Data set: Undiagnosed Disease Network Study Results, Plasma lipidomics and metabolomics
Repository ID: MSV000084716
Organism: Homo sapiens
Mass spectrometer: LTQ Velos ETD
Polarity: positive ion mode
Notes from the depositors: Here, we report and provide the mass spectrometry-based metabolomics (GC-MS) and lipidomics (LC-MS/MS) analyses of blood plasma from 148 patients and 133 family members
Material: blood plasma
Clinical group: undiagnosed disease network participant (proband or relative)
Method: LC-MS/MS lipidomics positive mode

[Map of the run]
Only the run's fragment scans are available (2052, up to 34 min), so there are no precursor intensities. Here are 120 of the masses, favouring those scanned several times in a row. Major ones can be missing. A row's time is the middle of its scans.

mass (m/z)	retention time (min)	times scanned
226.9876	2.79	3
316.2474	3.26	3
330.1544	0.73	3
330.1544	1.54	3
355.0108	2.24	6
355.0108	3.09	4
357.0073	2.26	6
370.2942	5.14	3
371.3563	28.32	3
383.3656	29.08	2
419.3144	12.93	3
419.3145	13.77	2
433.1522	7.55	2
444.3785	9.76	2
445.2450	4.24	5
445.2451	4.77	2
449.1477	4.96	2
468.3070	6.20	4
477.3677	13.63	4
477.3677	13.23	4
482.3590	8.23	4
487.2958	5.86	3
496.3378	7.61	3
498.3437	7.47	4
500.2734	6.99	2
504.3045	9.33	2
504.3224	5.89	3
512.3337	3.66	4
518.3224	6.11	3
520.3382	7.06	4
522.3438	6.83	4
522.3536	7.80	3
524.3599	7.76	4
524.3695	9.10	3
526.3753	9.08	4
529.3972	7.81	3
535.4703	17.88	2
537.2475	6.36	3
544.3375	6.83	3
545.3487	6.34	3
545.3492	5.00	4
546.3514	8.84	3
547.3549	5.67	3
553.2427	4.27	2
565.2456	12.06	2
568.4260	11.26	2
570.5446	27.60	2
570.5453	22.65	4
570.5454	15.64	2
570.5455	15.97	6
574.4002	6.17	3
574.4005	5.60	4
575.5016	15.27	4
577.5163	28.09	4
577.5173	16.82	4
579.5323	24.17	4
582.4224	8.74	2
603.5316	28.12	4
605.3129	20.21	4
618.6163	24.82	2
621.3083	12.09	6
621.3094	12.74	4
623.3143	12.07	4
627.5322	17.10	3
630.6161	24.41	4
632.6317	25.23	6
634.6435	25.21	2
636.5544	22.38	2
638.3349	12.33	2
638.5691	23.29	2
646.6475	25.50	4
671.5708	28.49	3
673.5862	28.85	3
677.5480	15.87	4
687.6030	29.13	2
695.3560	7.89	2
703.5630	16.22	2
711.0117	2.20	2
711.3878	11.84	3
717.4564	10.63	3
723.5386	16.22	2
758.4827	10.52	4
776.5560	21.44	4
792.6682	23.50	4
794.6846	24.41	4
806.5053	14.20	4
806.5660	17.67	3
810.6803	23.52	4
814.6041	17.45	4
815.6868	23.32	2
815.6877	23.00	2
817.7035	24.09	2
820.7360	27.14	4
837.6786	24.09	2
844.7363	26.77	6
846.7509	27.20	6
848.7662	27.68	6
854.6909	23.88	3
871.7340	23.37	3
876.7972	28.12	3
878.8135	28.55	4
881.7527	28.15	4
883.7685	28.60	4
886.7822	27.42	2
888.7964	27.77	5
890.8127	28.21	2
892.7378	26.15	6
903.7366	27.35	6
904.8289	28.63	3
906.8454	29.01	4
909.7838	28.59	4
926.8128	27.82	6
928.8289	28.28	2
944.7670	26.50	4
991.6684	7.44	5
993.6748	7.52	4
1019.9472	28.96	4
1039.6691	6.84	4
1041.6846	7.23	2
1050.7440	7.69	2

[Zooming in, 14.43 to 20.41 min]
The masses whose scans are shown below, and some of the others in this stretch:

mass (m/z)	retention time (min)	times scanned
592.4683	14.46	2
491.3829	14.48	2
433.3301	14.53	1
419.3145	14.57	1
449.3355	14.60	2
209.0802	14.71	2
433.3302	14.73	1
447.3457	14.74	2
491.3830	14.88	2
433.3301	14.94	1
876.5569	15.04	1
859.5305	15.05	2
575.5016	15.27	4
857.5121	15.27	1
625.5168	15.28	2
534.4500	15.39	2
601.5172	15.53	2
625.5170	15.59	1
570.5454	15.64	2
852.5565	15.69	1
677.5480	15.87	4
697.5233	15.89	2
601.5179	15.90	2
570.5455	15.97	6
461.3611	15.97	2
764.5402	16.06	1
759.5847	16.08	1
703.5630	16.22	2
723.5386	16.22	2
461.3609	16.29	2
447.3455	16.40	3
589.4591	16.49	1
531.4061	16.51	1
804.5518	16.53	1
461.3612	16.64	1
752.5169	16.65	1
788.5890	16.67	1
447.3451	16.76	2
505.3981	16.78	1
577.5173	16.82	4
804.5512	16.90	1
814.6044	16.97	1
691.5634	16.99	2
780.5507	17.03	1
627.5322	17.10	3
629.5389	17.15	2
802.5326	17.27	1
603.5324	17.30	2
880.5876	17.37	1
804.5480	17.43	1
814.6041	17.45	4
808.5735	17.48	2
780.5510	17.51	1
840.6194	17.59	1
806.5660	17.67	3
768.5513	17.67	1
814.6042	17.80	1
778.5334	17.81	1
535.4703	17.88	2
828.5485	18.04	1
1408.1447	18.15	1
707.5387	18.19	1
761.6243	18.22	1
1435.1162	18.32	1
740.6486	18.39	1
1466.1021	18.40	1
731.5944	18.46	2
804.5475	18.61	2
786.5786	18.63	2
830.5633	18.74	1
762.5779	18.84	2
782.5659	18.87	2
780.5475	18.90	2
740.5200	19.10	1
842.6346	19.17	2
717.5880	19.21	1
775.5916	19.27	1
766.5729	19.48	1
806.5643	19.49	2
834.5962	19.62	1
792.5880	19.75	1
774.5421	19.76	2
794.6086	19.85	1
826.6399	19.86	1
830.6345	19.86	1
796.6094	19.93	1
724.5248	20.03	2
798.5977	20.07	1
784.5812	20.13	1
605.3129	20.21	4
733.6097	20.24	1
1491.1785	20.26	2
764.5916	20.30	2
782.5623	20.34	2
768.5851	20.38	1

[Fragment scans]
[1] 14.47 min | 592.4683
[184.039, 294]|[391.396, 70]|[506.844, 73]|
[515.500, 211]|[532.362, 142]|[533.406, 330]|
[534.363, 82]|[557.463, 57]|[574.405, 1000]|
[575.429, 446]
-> Composition C32H67NO6P+; not identified further. A better scan would help confirm this.

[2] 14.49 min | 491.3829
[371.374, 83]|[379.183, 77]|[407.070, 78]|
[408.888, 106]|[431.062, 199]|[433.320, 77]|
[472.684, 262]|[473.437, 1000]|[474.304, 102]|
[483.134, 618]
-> Best ion formula, uncertain: C29H51N2O4+. A better scan would help confirm this. Much of the strong signal is not assigned to this ion.

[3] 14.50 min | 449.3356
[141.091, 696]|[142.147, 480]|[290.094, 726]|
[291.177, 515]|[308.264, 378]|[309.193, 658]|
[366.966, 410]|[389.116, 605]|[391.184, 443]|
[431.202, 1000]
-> Composition C26H45N2O4+; not identified further. A better scan would help confirm this. Much of the strong signal is not assigned to this ion.

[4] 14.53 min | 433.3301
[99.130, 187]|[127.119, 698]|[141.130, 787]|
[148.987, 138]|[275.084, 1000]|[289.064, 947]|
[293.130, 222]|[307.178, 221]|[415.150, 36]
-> Best ion formula, uncertain: C27H45O4+. A better scan would help confirm this. Much of the strong signal is not assigned to this ion.

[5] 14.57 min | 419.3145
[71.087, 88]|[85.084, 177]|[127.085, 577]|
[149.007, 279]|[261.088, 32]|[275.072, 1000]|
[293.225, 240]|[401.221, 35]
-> Composition C26H43O4+; not identified further. A better scan would help confirm this. Much of the strong signal is not assigned to this ion.

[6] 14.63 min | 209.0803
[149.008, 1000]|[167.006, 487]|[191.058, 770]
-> Best ion formula, uncertain: C11H13O4+. Much of the strong signal is not assigned to this ion.

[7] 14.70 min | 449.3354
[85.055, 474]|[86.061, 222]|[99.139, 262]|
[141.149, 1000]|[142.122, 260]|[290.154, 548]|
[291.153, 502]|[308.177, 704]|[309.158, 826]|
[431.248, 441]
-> Best ion formula, uncertain: C26H45N2O4+. A better scan would help confirm this. Much of the strong signal is not assigned to this ion.

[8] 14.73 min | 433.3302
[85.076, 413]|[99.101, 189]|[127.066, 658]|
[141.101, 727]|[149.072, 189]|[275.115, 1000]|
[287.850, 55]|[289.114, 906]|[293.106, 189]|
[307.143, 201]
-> Best ion formula, uncertain: C27H45O4+. A better scan would help confirm this. Much of the strong signal is not assigned to this ion.

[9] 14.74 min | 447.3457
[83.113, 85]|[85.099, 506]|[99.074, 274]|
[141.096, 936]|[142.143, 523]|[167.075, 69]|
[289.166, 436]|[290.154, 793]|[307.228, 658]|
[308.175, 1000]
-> Best ion formula, uncertain: C28H47O4+. A better scan would help confirm this. Much of the strong signal is not assigned to this ion.

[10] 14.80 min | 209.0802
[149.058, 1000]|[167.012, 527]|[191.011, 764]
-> Best ion formula, uncertain: C11H13O4+. Much of the strong signal is not assigned to this ion.

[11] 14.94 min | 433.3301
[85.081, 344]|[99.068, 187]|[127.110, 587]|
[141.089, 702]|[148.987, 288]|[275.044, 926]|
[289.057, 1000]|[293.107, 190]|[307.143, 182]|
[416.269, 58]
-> Best ion formula, uncertain: C27H45O4+. A better scan would help confirm this. Much of the strong signal is not assigned to this ion.

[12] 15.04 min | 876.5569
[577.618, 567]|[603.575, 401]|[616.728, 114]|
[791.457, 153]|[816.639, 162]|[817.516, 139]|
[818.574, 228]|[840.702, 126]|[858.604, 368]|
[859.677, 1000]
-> Best ion formula, uncertain: C45H83NO13P+.

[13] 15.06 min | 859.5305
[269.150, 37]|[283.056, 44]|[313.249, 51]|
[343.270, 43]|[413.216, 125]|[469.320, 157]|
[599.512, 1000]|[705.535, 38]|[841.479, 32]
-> Best ion formula, uncertain: C45H80O13P+. A better scan would help confirm this.

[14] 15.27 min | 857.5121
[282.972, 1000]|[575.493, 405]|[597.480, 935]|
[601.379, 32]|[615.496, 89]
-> Likely formula C43H79O13P ([M+Na]+, ion C43H79NaO13P+). Class: Glycerophospholipids. A better scan would help confirm this.

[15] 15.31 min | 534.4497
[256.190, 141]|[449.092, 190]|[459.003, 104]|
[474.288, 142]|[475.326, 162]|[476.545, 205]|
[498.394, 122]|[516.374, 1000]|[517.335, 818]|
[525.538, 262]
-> Best ion formula, uncertain: C33H60NO4+. A better scan would help confirm this. Much of the strong signal is not assigned to this ion.

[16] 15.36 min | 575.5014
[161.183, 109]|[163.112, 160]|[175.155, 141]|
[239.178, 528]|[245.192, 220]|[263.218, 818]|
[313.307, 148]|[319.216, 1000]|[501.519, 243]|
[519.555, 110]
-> Composition C37H67O4+; not identified further. A better scan would help confirm this.

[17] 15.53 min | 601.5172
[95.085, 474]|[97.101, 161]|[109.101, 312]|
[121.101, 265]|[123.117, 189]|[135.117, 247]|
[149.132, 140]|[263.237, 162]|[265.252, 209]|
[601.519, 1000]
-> Fragment formulas: 265.252 C18H33O+, 135.117 C10H15+, 123.117 C9H15+, 121.101 C9H13+, 109.101 C8H13+, 95.085 C7H11+. Likely formula C39H70O5 ([M+H-H2O]+, ion C39H69O4+).

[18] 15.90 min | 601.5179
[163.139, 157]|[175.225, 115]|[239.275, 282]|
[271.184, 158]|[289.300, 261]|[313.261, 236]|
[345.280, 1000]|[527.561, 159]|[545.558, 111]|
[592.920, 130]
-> Composition C39H69O4+; not identified further. A better scan would help confirm this.

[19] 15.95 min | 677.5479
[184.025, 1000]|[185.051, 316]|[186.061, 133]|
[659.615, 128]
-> Best ion formula, uncertain: C37H76N2O6P+. The selected precursor is its M+2 isotope peak.

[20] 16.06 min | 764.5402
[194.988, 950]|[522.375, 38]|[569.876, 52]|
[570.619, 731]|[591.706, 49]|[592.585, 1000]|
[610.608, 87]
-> Best ion formula, uncertain: C40H79NO10P+. A better scan would help confirm this.

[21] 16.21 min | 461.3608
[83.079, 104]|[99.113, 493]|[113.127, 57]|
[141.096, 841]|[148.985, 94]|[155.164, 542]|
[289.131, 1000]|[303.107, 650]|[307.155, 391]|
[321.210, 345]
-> Best ion formula, uncertain: C29H49O4+. A better scan would help confirm this. Much of the strong signal is not assigned to this ion.

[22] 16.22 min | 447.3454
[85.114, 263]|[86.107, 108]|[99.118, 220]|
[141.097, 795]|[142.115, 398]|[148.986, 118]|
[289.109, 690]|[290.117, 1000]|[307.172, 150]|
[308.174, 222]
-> Best ion formula, uncertain: C28H47O4+. A better scan would help confirm this. Much of the strong signal is not assigned to this ion.

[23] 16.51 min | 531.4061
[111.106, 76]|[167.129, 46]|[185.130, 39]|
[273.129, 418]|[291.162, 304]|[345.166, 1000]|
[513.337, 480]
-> Best ion formula, uncertain: C30H59O5S+. A better scan would help confirm this. Much of the strong signal is not assigned to this ion.

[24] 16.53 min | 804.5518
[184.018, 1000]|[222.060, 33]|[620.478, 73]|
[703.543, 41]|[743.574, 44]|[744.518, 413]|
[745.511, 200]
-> Best ion formula, uncertain: C46H79NO8P+. A better scan would help confirm this.

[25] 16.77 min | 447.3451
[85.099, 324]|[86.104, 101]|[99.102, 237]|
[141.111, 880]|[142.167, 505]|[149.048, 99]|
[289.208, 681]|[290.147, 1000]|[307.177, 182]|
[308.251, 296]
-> Best ion formula, uncertain: C28H47O4+. A better scan would help confirm this. Much of the strong signal is not assigned to this ion.

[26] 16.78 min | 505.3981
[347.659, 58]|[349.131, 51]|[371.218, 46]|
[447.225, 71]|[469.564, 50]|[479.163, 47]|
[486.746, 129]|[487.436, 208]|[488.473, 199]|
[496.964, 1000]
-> Best ion formula, uncertain: C30H53N2O4+. A better scan would help confirm this. Much of the strong signal is not assigned to this ion.

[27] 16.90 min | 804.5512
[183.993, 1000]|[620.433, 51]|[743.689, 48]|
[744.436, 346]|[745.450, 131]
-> Best ion formula, uncertain: C46H79NO8P+. A better scan would help confirm this.

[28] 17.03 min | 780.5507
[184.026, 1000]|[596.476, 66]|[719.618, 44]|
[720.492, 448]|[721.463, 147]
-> Best ion formula, uncertain: C44H79NO8P+. A better scan would help confirm this. Much of the strong signal is not assigned to this ion.

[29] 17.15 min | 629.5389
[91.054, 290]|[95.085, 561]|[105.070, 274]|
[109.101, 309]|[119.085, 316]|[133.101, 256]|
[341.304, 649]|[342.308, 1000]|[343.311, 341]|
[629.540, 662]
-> Best ion formula, uncertain: C41H71O4+. Class: Glycerolipids. The selected precursor is its M+2 isotope peak.

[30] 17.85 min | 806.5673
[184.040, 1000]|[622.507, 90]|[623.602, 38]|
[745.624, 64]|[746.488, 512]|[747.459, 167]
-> Best ion formula, uncertain: C46H81NO8P+. A better scan would help confirm this.

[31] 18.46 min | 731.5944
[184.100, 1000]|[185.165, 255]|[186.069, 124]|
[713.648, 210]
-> Likely the lipid SM 36:2;O2 (C41H81N2O6P, [M+H]+). The selected precursor is its M+2 isotope peak.

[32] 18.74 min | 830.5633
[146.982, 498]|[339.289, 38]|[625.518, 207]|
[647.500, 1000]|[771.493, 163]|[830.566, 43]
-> Mass differences fit C3H9N to 771.493. Likely formula C46H82NO8P ([M+Na]+, ion C46H82NNaO8P+). Class: Glycerophospholipids.

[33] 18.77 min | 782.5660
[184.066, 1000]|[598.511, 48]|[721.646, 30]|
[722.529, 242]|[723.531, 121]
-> Best ion formula, uncertain: C44H81NO8P+.

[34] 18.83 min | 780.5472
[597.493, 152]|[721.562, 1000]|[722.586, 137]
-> Composition C42H80NNaO8P+; not identified further. A better scan would help confirm this.

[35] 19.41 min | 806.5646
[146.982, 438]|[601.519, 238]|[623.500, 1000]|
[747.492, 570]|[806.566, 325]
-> Mass differences fit C3H9N to 747.492. Likely the lipid PC 36:3 (C44H82NO8P, [M+Na]+).

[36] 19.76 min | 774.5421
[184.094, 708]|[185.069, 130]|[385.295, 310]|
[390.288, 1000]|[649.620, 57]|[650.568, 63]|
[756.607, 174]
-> Best ion formula, uncertain: C45H77NO7P+. A better scan would help confirm this.

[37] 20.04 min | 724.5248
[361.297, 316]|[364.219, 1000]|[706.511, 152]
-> Best ion formula, uncertain: C41H75NO7P+.

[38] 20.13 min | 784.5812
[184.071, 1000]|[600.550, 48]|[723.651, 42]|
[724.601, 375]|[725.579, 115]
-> Best ion formula, uncertain: C44H83NO8P+.

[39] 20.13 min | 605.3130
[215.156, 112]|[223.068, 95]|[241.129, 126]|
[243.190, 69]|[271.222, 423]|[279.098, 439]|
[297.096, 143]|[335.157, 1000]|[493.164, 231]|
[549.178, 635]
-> Composition C33H51O6P2+; not identified further. A better scan would help confirm this.

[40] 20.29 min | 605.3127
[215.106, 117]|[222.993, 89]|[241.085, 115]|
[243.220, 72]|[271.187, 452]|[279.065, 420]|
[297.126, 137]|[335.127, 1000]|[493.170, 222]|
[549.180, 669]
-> Composition C33H51O6P2+; not identified further. A better scan would help confirm this.

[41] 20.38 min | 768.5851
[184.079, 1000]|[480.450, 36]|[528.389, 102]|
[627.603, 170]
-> Best ion formula, uncertain: C44H83NO7P+. A better scan would help confirm this. Much of the strong signal is not assigned to this ion.

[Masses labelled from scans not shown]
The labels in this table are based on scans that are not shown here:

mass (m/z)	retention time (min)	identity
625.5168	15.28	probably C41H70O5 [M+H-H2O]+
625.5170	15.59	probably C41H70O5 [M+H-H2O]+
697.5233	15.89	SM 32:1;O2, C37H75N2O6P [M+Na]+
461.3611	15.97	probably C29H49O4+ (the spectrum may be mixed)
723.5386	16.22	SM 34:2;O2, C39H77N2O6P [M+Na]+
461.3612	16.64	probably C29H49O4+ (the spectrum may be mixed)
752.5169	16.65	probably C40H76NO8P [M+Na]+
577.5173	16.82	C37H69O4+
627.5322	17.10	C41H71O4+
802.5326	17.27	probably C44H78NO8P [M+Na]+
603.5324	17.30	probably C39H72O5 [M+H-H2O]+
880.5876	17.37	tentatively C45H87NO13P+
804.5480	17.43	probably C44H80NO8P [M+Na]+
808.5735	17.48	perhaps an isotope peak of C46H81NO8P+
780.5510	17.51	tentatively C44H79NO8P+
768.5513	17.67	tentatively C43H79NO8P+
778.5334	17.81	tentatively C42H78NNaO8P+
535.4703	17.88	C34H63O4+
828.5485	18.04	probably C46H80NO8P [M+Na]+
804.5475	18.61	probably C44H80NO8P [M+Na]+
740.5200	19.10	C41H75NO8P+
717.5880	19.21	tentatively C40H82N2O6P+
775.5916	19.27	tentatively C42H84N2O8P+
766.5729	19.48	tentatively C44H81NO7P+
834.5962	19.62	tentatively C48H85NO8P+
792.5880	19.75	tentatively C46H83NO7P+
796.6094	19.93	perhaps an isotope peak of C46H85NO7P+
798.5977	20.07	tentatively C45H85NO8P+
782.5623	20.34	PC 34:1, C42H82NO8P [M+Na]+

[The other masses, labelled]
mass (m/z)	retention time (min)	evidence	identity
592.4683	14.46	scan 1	probably C32H67NO6P+
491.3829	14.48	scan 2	tentatively C29H51N2O4+ (the spectrum may be mixed)
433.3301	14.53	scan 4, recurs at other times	tentatively C27H45O4+ (the spectrum may be mixed) (perhaps background, or a peak's tail)
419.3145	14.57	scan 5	probably C26H43O4+ (the spectrum may be mixed)
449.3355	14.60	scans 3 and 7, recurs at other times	probably C26H45N2O4+ (the spectrum may be mixed) (perhaps background, or a peak's tail)
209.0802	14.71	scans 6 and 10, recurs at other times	tentatively C11H13O4+ (the spectrum may be mixed) (perhaps background, or a peak's tail)
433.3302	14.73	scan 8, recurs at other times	tentatively C27H45O4+ (the spectrum may be mixed) (perhaps background, or a peak's tail)
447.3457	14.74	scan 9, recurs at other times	tentatively C28H47O4+ (the spectrum may be mixed) (perhaps background, or a peak's tail)
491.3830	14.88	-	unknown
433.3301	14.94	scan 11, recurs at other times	tentatively C27H45O4+ (the spectrum may be mixed) (perhaps background, or a peak's tail)
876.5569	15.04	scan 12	tentatively C45H83NO13P+
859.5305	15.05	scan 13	tentatively C45H80O13P+
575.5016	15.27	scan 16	probably C37H67O4+
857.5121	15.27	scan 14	probably C43H79O13P [M+Na]+
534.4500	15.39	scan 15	tentatively C33H60NO4+ (the spectrum may be mixed)
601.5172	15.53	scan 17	probably C39H70O5 [M+H-H2O]+
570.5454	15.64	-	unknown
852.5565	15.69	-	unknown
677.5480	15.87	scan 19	perhaps an isotope peak of C37H76N2O6P+
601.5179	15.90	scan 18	probably C39H69O4+
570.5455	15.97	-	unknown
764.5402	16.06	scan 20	tentatively C40H79NO10P+
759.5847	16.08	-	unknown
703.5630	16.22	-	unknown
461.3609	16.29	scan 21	tentatively C29H49O4+ (the spectrum may be mixed)
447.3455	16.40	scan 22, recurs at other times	tentatively C28H47O4+ (the spectrum may be mixed) (perhaps background, or a peak's tail)
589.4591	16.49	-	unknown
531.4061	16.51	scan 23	tentatively C30H59O5S+ (the spectrum may be mixed)
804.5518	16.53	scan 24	tentatively C46H79NO8P+
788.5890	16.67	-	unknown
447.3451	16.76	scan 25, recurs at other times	tentatively C28H47O4+ (the spectrum may be mixed) (perhaps background, or a peak's tail)
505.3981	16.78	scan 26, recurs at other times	tentatively C30H53N2O4+ (the spectrum may be mixed) (perhaps background, or a peak's tail)
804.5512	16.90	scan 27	tentatively C46H79NO8P+
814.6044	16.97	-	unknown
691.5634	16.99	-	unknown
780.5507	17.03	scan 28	tentatively C44H79NO8P+ (the spectrum may be mixed)
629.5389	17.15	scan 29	perhaps an isotope peak of C41H71O4+
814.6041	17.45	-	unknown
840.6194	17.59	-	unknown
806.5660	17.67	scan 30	tentatively C46H81NO8P+
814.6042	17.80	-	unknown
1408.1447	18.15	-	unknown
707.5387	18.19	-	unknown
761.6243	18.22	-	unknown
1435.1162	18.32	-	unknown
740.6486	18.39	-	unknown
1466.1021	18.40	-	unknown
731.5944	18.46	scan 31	perhaps an isotope peak of C41H82N2O6P+
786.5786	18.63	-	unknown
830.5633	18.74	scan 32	probably C46H82NO8P [M+Na]+
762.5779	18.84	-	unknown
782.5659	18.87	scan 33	tentatively C44H81NO8P+
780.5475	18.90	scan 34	probably C42H80NNaO8P+
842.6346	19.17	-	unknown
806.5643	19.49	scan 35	likely PC 36:3, C44H82NO8P [M+Na]+
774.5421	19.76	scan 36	tentatively C45H77NO7P+
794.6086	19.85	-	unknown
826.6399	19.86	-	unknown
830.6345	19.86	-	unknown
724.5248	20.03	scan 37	tentatively C41H75NO7P+
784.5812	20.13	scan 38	tentatively C44H83NO8P+
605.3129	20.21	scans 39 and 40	probably C33H51O6P2+
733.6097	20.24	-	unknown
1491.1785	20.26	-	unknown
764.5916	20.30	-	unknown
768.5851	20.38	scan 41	tentatively C44H83NO7P+ (the spectrum may be mixed)